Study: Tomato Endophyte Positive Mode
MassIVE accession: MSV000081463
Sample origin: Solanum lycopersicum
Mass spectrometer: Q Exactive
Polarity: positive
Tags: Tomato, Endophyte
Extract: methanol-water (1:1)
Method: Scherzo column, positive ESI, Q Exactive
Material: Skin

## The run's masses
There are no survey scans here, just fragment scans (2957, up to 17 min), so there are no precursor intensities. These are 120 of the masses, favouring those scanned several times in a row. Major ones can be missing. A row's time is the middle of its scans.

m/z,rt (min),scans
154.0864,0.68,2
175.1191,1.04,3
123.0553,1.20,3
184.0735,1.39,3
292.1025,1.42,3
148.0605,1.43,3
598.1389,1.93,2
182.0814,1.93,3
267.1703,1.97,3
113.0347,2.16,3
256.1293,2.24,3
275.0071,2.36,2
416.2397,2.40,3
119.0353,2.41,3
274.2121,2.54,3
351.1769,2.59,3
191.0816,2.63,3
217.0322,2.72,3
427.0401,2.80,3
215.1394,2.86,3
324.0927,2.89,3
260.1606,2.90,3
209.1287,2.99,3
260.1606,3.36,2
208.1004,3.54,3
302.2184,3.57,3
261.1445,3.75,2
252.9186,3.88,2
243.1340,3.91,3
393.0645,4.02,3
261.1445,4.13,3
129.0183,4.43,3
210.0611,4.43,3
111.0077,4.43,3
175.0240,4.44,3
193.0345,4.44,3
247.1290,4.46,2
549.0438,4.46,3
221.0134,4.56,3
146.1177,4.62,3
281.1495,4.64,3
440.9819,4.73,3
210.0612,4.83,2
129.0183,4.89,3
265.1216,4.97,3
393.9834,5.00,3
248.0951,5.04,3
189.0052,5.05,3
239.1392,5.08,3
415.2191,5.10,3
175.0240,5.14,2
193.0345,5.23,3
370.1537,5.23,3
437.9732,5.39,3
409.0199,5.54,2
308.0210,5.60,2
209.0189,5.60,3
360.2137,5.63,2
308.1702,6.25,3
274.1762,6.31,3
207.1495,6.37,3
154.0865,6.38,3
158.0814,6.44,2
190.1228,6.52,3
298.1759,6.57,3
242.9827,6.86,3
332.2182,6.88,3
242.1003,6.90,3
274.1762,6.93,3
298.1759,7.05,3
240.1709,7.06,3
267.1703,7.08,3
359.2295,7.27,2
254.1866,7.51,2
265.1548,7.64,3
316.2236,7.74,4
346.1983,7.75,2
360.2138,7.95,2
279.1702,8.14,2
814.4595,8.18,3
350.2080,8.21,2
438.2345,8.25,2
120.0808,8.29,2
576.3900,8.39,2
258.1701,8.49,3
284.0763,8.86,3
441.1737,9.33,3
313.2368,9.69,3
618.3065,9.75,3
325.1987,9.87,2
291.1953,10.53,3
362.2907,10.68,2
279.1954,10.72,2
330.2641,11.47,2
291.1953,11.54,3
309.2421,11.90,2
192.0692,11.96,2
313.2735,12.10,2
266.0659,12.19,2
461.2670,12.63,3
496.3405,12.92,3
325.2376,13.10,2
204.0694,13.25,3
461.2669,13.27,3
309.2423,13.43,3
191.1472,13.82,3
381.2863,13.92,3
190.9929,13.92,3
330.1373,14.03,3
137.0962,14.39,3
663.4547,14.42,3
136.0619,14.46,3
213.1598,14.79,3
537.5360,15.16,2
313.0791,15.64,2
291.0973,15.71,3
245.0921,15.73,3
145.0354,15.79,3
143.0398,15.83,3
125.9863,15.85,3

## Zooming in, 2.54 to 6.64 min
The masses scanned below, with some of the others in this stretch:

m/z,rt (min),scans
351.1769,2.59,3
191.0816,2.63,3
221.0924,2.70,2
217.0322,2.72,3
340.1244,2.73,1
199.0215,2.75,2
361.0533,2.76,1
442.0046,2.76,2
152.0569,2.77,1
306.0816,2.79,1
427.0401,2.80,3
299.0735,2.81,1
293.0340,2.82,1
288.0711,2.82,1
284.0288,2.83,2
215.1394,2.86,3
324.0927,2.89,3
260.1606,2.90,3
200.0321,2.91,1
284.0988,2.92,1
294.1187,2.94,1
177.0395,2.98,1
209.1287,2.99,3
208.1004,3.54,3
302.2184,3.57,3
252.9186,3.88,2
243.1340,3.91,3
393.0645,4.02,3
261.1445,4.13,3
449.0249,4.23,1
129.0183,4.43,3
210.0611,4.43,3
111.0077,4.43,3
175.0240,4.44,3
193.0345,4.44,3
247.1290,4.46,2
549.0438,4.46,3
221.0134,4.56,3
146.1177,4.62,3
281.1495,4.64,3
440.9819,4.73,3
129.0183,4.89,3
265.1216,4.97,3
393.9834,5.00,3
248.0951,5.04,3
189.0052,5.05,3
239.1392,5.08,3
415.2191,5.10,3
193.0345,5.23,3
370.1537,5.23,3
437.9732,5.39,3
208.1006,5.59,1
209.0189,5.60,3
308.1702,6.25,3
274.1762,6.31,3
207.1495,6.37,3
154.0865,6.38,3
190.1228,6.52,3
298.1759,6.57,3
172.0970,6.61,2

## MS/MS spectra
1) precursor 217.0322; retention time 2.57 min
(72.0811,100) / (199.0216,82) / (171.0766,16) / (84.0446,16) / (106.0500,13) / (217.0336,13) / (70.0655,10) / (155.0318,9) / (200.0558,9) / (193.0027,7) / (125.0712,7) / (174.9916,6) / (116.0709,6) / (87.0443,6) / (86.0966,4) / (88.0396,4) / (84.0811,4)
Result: Ion C6H10NaO7+, likely [M+Na]+ of C6H10O7; structure open. Much of the strong signal is not assigned to this ion.

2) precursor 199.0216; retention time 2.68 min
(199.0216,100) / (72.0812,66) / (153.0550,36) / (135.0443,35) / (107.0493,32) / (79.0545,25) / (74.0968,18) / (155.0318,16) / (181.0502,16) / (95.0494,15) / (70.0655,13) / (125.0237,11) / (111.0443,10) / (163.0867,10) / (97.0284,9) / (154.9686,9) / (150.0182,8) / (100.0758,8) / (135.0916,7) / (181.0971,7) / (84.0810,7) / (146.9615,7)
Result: Mass differences fit CO2 to 155.0318. Small ions: 97.0284 C5H5O2+. No confident formula. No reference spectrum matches.

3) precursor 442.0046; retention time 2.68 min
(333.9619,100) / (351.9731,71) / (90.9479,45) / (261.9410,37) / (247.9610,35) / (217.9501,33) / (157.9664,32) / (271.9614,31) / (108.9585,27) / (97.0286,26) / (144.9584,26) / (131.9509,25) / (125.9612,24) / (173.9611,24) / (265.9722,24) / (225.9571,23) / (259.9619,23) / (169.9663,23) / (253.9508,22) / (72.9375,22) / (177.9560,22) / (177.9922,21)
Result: Reads as inorganic or metal-containing ion. Estimated probability 0.80.

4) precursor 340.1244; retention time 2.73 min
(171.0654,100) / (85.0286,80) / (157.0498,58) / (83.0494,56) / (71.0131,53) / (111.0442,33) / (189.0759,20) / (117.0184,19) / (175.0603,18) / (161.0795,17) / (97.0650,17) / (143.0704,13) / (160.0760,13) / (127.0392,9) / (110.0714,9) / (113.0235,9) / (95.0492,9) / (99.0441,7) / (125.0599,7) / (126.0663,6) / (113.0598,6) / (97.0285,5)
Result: Ion C12H22NO10+, likely [M+NH4]+ of C12H18O10; structure open. Estimated probability 0.76.
Assigned peaks:
- m/z 71.0131 C3H3O2+
- m/z 83.0494 C5H7O+
- m/z 85.0286 C4H5O2+
- m/z 95.0492 C6H7O+
- m/z 97.0285 C5H5O2+
- m/z 97.0650 C6H9O+
- m/z 99.0441 C5H7O2+
- m/z 111.0442 C6H7O2+
- m/z 113.0235 C5H5O3+
- m/z 113.0598 C6H9O2+
- m/z 117.0184 C4H5O4+
- m/z 125.0599 C7H9O2+
- m/z 127.0392 C6H7O3+
- m/z 143.0704 C7H11O3+
- m/z 157.0498 C7H9O4+
- m/z 160.0760 C10H10NO+
- m/z 171.0654 C8H11O4+
- m/z 175.0603 C7H11O5+
- m/z 189.0759 C8H13O5+
Chance of each structure for C12H18O10 [M+NH4]+:
- Lepidimoic acid, CC1OC(O)C(OC2OC(C(=O)O)=CC(O)C2O)C(O)C1O: 0.17
- CC(O)C(O)C(O)C(C=O)OC1OC(C(=O)O)=CC(O)C1O: 0.03
- none of these: 0.80

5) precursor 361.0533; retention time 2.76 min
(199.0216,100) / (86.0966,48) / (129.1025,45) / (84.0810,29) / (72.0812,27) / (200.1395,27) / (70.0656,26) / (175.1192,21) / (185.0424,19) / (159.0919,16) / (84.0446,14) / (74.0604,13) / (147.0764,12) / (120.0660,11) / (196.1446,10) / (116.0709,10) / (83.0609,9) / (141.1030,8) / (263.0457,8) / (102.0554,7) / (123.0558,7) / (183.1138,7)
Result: Comes out with scan 4, and together they fit one molecule, C12H18O10, as [M+NH4]+ there and [M+K]+ here. Going by this scan only: Small ions: 159.0919 C10H11N2+, 147.0764 C5H11N2O3+, 141.1030 C7H13N2O+, 129.1025 C6H13N2O+, 123.0558 C6H7N2O+, 120.0660 C4H10NO3+, 116.0709 C5H10NO2+, 102.0554 C4H8NO2+, 86.0966 C5H12N+, 84.0810 C5H10N+, 84.0446 C4H6NO+, 83.0609 C4H7N2+, 74.0604 C3H8NO+, 72.0812 C4H10N+, 70.0656 C4H8N+. Often a marker: 159.0919 (tryptophan immonium), 86.0966 (leucine or isoleucine immonium), 84.0810 (lysine or pipecolate immonium); isomers are possible. Ranked ion formulas (unconfirmed): C9H15N4NaO8P+, score 0.16. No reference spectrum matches.

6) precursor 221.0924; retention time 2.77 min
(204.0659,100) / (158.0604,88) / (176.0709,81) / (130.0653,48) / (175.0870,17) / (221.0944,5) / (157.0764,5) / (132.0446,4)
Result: Tentatively Oxindolylalanine, NC(CC1C(=O)Nc2ccccc21)C(=O)O (C11H12N2O3, [M+H]+). Estimated probability 0.60.
Assigned peaks:
- m/z 130.0653 C9H8N+ (C2H5NO3 lost)
- m/z 132.0446 C8H6NO+ (C3H7NO2 lost)
- m/z 157.0764 C10H9N2+ (CH2O2 + H2O lost)
- m/z 158.0604 C10H8NO+ (CH5NO2 lost)
- m/z 175.0870 C10H11N2O+ (CH2O2 lost)
- m/z 176.0709 C10H10NO2+ (CH3NO lost)
- m/z 204.0659 C11H10NO3+ (NH3 lost)
- m/z 221.0944 C11H13N2O3+ precursor
Chance of each structure for C11H12N2O3 [M+H]+:
- Oxindolylalanine, NC(CC1C(=O)Nc2ccccc21)C(=O)O: 0.60
- 2-amino-3-(5-hydroxy-1H-indol-4-yl)propanoic acid, NC(Cc1c(O)ccc2[nH]ccc12)C(=O)O: 0.04
- 3-(4-oxo-2,3-dihydro-1H-quinazolin-2-yl)propanoic acid, O=C(O)CCC1NC(=O)c2ccccc2N1: 0.03
- none of these: 0.33

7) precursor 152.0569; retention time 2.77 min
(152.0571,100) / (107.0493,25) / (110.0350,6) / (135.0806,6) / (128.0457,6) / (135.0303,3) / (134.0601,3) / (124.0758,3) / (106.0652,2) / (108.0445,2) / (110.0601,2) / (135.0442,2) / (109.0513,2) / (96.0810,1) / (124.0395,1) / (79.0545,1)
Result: Composition C5H6N5O+; not identified further.

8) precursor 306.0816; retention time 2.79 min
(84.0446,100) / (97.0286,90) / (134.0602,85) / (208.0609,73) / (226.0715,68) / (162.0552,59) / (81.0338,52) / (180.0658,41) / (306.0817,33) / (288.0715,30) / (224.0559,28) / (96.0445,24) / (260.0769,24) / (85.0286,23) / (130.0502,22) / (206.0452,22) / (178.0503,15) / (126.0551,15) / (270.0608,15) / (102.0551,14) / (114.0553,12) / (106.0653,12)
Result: Probably not a sample metabolite as such: calcium adduct ion, CaC5H20N3O9+. Estimated probability 0.52.

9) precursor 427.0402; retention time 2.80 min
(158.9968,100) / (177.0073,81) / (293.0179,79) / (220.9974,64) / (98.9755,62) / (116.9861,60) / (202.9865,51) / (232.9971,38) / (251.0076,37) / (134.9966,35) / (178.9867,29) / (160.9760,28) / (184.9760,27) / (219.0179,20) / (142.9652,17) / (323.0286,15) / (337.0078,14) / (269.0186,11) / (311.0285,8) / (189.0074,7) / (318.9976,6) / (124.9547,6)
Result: Mass differences fit C6H8O6 to 251.0076. Ranked ion formulas (unconfirmed): C10H21O14P2+, score 0.65; C11H15N4O12S+, score 0.22. The first would be C10H20O14P2 as [M+H]+. If C10H21O14P2+: peaks explained: 337.0078 C7H15O11P2+, 323.0286 C7H17O10P2+, 318.9976 C7H13O10P2+, 311.0285 C6H17O10P2+, 293.0179 C6H15O9P2+, 269.0186 C4H15O9P2+, 251.0076 C4H13O8P2+, 232.9971 C4H11O7P2+, 220.9974 C3H11O7P2+, 219.0179 C4H13O6P2+, 202.9865 C3H9O6P2+, 189.0074 C3H11O5P2+, 184.9760 C3H7O5P2+, 178.9867 CH9O6P2+, 177.0073 C2H11O5P2+, 160.9760 CH7O5P2+, 158.9968 C2H9O4P2+, 142.9652 CH5O4P2+, 124.9547 CH3O3P2+, 116.9861 H7O3P2+. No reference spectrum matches.

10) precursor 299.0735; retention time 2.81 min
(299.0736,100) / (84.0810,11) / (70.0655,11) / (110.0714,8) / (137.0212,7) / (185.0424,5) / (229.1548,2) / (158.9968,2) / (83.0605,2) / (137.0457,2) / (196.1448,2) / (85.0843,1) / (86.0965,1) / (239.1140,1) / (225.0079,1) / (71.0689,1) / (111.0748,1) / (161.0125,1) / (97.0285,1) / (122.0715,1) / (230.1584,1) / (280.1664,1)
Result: Mass differences fit C6H10O5 to 137.0212. Small ions: 122.0715 C6H8N3+, 110.0714 C5H8N3+, 97.0285 C5H5O2+, 86.0965 C5H12N+, 84.0810 C5H10N+, 83.0605 C4H7N2+, 70.0655 C4H8N+. Often a marker: 110.0714 (histidine immonium), 84.0810 (lysine or pipecolate immonium), 70.0655 (proline immonium); isomers are possible. No confident formula. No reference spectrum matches.

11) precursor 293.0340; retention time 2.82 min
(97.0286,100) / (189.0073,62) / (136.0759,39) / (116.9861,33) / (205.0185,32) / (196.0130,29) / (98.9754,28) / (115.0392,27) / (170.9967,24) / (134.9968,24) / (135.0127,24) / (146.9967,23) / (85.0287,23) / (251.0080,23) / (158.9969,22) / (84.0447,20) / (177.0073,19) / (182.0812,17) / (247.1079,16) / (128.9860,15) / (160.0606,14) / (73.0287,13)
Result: Probably not a sample metabolite as such: calcium adduct ion, CaC9H16NO5Cl+. Estimated probability 0.62.

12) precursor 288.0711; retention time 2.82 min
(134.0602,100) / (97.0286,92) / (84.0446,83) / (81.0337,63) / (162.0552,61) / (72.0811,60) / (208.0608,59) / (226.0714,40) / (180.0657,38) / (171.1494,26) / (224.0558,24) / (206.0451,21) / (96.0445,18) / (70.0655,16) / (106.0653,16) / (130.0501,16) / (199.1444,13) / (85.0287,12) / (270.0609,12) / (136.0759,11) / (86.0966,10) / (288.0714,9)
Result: Ion formula probably C11H14NO8+. This scan alone may not settle the call. Estimated probability 0.75.
Assigned peaks:
- m/z 70.0655 C4H8N+
- m/z 72.0811 C4H10N+
- m/z 81.0337 C5H5O+
- m/z 84.0446 C4H6NO+
- m/z 85.0287 C4H5O2+
- m/z 96.0445 C5H6NO+
- m/z 97.0286 C5H5O2+
- m/z 106.0653 C7H8N+
- m/z 130.0501 C5H8NO3+
- m/z 134.0602 C8H8NO+
- m/z 136.0759 C8H10NO+
- m/z 162.0552 C9H8NO2+
- m/z 180.0657 C9H10NO3+
- m/z 206.0451 C10H8NO4+
- m/z 208.0608 C10H10NO4+ (CH4O4 lost)
- m/z 224.0558 C10H10NO5+ (CH2O2 + H2O lost)
- m/z 226.0714 C10H12NO5+ (CH2O3 lost)
- m/z 270.0609 C11H12NO7+ (H2O lost)
- m/z 288.0714 C11H14NO8+ precursor

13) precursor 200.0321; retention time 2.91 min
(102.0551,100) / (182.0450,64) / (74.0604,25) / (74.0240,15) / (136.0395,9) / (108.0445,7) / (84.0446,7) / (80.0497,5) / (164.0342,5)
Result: Tentatively o-phosphohomoserine, NC(CCOP(=O)(O)O)C(=O)O (C4H10NO6P, [M+H]+). Estimated probability 0.61. Likely class: Carboxylic acids and derivatives.
Assigned peaks:
- m/z 74.0240 C2H4NO2+
- m/z 74.0604 C3H8NO+
- m/z 84.0446 C4H6NO+
- m/z 102.0551 C4H8NO2+ (H3PO4 lost)
Chance of each structure for C4H10NO6P [M+H]+:
- o-phosphohomoserine, NC(CCOP(=O)(O)O)C(=O)O: 0.61
- phosphono (2S)-2-amino-4-hydroxybutanoate, NC(CCO)C(=O)OP(=O)(O)O: 0.03
- none of these: 0.36

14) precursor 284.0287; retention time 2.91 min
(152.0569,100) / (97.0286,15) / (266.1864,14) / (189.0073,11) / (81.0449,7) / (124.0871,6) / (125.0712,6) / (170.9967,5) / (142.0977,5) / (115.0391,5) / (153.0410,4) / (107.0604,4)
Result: Small ions: 97.0286 C5H5O2+, 81.0449 C4H5N2+. No confident formula. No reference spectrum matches.

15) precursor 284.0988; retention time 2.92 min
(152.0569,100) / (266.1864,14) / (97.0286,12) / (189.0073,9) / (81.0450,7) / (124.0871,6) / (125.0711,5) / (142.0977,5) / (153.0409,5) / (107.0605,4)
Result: Ion C10H14N5O5+, likely [M+H]+ of C10H13N5O5; structure open. Estimated probability 0.81.
Assigned peaks:
- m/z 81.0450 C4H5N2+
- m/z 97.0286 C5H5O2+
- m/z 107.0605 C6H7N2+
- m/z 124.0871 C6H10N3+
- m/z 125.0711 C6H9N2O+
- m/z 142.0977 C6H12N3O+
- m/z 152.0569 C5H6N5O+
- m/z 153.0409 C5H5N4O2+

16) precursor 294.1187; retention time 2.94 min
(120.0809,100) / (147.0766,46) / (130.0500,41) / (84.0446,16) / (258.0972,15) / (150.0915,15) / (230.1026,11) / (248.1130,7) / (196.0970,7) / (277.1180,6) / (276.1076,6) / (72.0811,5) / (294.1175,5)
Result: Ion C11H20NO8+, likely [M+H]+ of C11H19NO8; structure open. Estimated probability 0.89. Likely class: Carboxylic acids and derivatives.
Assigned peaks:
- m/z 72.0811 C4H10N+
- m/z 84.0446 C4H6NO+
- m/z 120.0809 C8H10N+
- m/z 130.0500 C5H8NO3+
- m/z 150.0915 C9H12NO+
- m/z 196.0970 C10H14NO3+
- m/z 230.1026 C10H16NO5+ (CH2O2 + H2O lost)
- m/z 248.1130 C10H18NO6+ (CH2O2 lost)
- m/z 258.0972 C11H16NO6+ (2 H2O lost)
- m/z 276.1076 C11H18NO7+ (H2O lost)
- m/z 294.1175 C11H20NO8+ precursor
Chance of each structure for C11H19NO8 [M+H]+:
- CC(C)C(NC(=O)C1OC(O)C(O)C(O)C1O)C(=O)O (in silico): 0.12
- CC(C)C(NC(=O)C(O)C(O)C(O)C(O)C=O)C(=O)O (in silico): 0.04
- none of these: 0.84

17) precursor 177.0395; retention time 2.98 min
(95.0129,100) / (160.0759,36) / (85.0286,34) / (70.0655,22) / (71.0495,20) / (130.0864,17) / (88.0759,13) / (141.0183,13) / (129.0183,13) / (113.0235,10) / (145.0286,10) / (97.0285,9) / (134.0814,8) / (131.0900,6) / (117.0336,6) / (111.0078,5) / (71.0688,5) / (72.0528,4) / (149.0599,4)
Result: Mass differences fit 2 H2O to 141.0183, CH2O2 + H2O to 113.0235. Small ions: 113.0235 C5H5O3+, 111.0078 C5H3O3+, 97.0285 C5H5O2+, 85.0286 C4H5O2+, 71.0495 C4H7O+. No confident formula. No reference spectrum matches.

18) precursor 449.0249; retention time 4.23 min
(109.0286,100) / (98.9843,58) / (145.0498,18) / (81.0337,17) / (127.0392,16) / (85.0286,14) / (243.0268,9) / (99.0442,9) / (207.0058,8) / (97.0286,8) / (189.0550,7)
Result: Small ions: 127.0392 C6H7O3+, 109.0286 C6H5O2+, 99.0442 C5H7O2+, 97.0286 C5H5O2+, 85.0286 C4H5O2+, 81.0337 C5H5O+. Ranked ion formulas (unconfirmed): C17H15NaO11P+, score 0.37. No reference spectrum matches.

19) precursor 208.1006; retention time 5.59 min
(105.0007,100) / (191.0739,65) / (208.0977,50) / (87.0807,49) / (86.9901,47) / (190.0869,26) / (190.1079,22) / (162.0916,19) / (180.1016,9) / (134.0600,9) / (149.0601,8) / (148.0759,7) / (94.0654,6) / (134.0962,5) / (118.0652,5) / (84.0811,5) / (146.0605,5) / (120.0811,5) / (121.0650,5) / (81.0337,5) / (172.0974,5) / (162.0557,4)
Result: Mass differences fit NH3 to 191.0739. Ranked ion formulas (unconfirmed): C8H18NO3S+, score 0.84. The first would be C8H17NO3S as [M+H]+. If C8H18NO3S+: fragment formulas: 191.0739 C8H15O3S+, 172.0974 C8H14NO3+, 121.0650 C8H9O+, 120.0811 C8H10N+, 118.0652 C8H8N+, 105.0007 C3H5O2S+, 94.0654 C6H8N+, 87.0807 C5H11O+, 86.9901 C3H3OS+, 84.0811 C5H10N+, 81.0337 C5H5O+. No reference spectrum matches.

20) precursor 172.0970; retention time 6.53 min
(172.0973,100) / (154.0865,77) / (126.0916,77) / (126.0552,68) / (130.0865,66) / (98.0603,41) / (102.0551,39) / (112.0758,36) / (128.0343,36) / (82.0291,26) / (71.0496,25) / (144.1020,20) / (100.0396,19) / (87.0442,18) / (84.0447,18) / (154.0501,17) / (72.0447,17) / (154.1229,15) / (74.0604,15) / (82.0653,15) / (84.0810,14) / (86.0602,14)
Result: Composition C8H14NO3+; not identified further. Estimated probability 0.99.
Assigned peaks:
- m/z 71.0496 C4H7O+
- m/z 72.0447 C3H6NO+
- m/z 74.0604 C3H8NO+ (C5H6O2 lost)
- m/z 82.0291 C4H4NO+ (C4H10O2 lost)
- m/z 82.0653 C5H8N+ (C3H6O3 lost)
- m/z 84.0447 C4H6NO+ (C4H8O2 lost)
- m/z 84.0810 C5H10N+ (C3H4O3 lost)
- m/z 86.0602 C4H8NO+ (C4H6O2 lost)
- m/z 87.0442 C4H7O2+ (C4H7NO lost)
- m/z 98.0603 C5H8NO+ (C3H6O2 lost)
- m/z 100.0396 C4H6NO2+ (C4H8O lost)
- m/z 102.0551 C4H8NO2+ (C4H6O lost)
- m/z 112.0758 C6H10NO+ (C2H4O2 lost)
- m/z 126.0552 C6H8NO2+ (C2H6O lost)
- m/z 126.0916 C7H12NO+ (CH2O2 lost)
- m/z 128.0343 C5H6NO3+ (C3H8 lost)
- m/z 130.0865 C6H12NO2+ (C2H2O lost)
- m/z 144.1020 C7H14NO2+ (CO lost)
- m/z 154.0865 C8H12NO2+ (H2O lost)
- m/z 172.0973 C8H14NO3+ precursor

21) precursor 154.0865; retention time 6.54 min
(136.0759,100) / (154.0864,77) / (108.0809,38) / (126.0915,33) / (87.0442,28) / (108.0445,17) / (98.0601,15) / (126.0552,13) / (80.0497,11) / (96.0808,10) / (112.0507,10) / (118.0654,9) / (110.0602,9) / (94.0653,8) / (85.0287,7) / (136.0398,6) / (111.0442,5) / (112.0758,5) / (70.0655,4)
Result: Composition C8H12NO2+; not identified further. Estimated probability 1.00.
Assigned peaks:
- m/z 70.0655 C4H8N+ (C4H4O2 lost)
- m/z 80.0497 C5H6N+ (C3H6O2 lost)
- m/z 85.0287 C4H5O2+ (C4H7N lost)
- m/z 87.0442 C4H7O2+ (C4H5N lost)
- m/z 94.0653 C6H8N+ (C2H4O2 lost)
- m/z 96.0808 C6H10N+ (C2H2O2 lost)
- m/z 98.0601 C5H8NO+ (C3H4O lost)
- m/z 108.0445 C6H6NO+ (C2H6O lost)
- m/z 108.0809 C7H10N+ (CH2O2 lost)
- m/z 110.0602 C6H8NO+ (C2H4O lost)
- m/z 111.0442 C6H7O2+ (C2H5N lost)
- m/z 112.0758 C6H10NO+ (C2H2O lost)
- m/z 118.0654 C8H8N+ (2 H2O lost)
- m/z 126.0552 C6H8NO2+ (C2H4 lost)
- m/z 126.0915 C7H12NO+ (CO lost)
- m/z 136.0759 C8H10NO+ (H2O lost)
- m/z 154.0864 C8H12NO2+ precursor

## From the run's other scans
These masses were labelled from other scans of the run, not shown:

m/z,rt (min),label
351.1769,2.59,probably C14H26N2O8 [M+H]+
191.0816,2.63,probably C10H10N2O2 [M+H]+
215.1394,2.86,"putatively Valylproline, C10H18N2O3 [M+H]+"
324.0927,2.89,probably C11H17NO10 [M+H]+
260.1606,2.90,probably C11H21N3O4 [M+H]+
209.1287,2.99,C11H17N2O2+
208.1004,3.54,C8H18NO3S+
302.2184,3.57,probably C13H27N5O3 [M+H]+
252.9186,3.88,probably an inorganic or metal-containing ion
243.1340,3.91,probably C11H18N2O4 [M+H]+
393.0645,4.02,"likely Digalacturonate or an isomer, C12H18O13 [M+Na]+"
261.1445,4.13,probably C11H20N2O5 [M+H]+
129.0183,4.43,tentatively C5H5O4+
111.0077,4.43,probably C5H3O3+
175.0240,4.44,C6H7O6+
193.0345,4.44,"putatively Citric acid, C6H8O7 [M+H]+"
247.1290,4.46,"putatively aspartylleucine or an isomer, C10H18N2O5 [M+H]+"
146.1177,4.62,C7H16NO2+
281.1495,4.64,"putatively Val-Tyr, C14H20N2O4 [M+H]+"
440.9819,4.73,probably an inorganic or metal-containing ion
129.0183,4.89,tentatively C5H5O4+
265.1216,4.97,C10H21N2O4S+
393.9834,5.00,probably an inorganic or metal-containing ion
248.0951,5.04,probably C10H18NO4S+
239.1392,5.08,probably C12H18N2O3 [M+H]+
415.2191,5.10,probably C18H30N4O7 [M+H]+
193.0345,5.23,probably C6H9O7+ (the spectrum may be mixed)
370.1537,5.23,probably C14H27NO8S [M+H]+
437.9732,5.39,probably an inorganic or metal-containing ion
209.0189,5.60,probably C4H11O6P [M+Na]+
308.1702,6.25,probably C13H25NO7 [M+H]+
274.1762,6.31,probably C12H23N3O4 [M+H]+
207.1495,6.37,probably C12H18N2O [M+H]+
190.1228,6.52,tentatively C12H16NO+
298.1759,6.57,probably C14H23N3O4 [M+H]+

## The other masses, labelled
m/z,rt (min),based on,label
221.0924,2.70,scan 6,"tentatively Oxindolylalanine, C11H12N2O3 [M+H]+"
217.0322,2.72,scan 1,probably C6H10O7 [M+Na]+ (the spectrum may be mixed)
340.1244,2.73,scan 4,probably C12H18O10 [M+NH4]+
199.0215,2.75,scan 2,unknown
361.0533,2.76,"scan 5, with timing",probably [M+K]+ of the molecule that gives 340.1244 (C12H18O10)
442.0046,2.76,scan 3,probably an inorganic or metal-containing ion
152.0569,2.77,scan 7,probably C5H6N5O+
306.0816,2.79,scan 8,probably a calcium adduct ion
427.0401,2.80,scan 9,unknown
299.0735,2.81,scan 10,unknown
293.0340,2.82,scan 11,probably a calcium adduct ion
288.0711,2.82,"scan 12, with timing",probably [M+H-2H2O]+ of the molecule that gives 324.0927 (C11H17NO10)
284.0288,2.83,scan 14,unknown
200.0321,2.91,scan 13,"tentatively o-phosphohomoserine, C4H10NO6P [M+H]+"
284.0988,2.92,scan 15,probably C10H13N5O5 [M+H]+
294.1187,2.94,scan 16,probably C11H19NO8 [M+H]+
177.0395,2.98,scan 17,unknown
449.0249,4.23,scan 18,unknown
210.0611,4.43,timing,probably [M+NH4]+ of the molecule that gives 193.0345 (putatively Citric acid)
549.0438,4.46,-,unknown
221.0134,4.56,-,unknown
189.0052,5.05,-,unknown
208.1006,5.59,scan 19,unknown
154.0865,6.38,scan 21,C8H12NO2+
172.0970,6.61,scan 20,C8H14NO3+

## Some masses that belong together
- At 2.73 min, 2 masses probably come from one molecule, C12H18O10: 340.1244 [M+NH4]+ and 361.0533 [M+K]+.
- At 2.89 min, 2 masses probably come from one molecule, C11H17NO10: 324.0927 [M+H]+ and 288.0711 [M+H-2H2O]+.
- At 4.44 min, 2 masses probably come from one molecule, putatively Citric acid (C6H8O7): 193.0345 [M+H]+ and 210.0611 [M+NH4]+.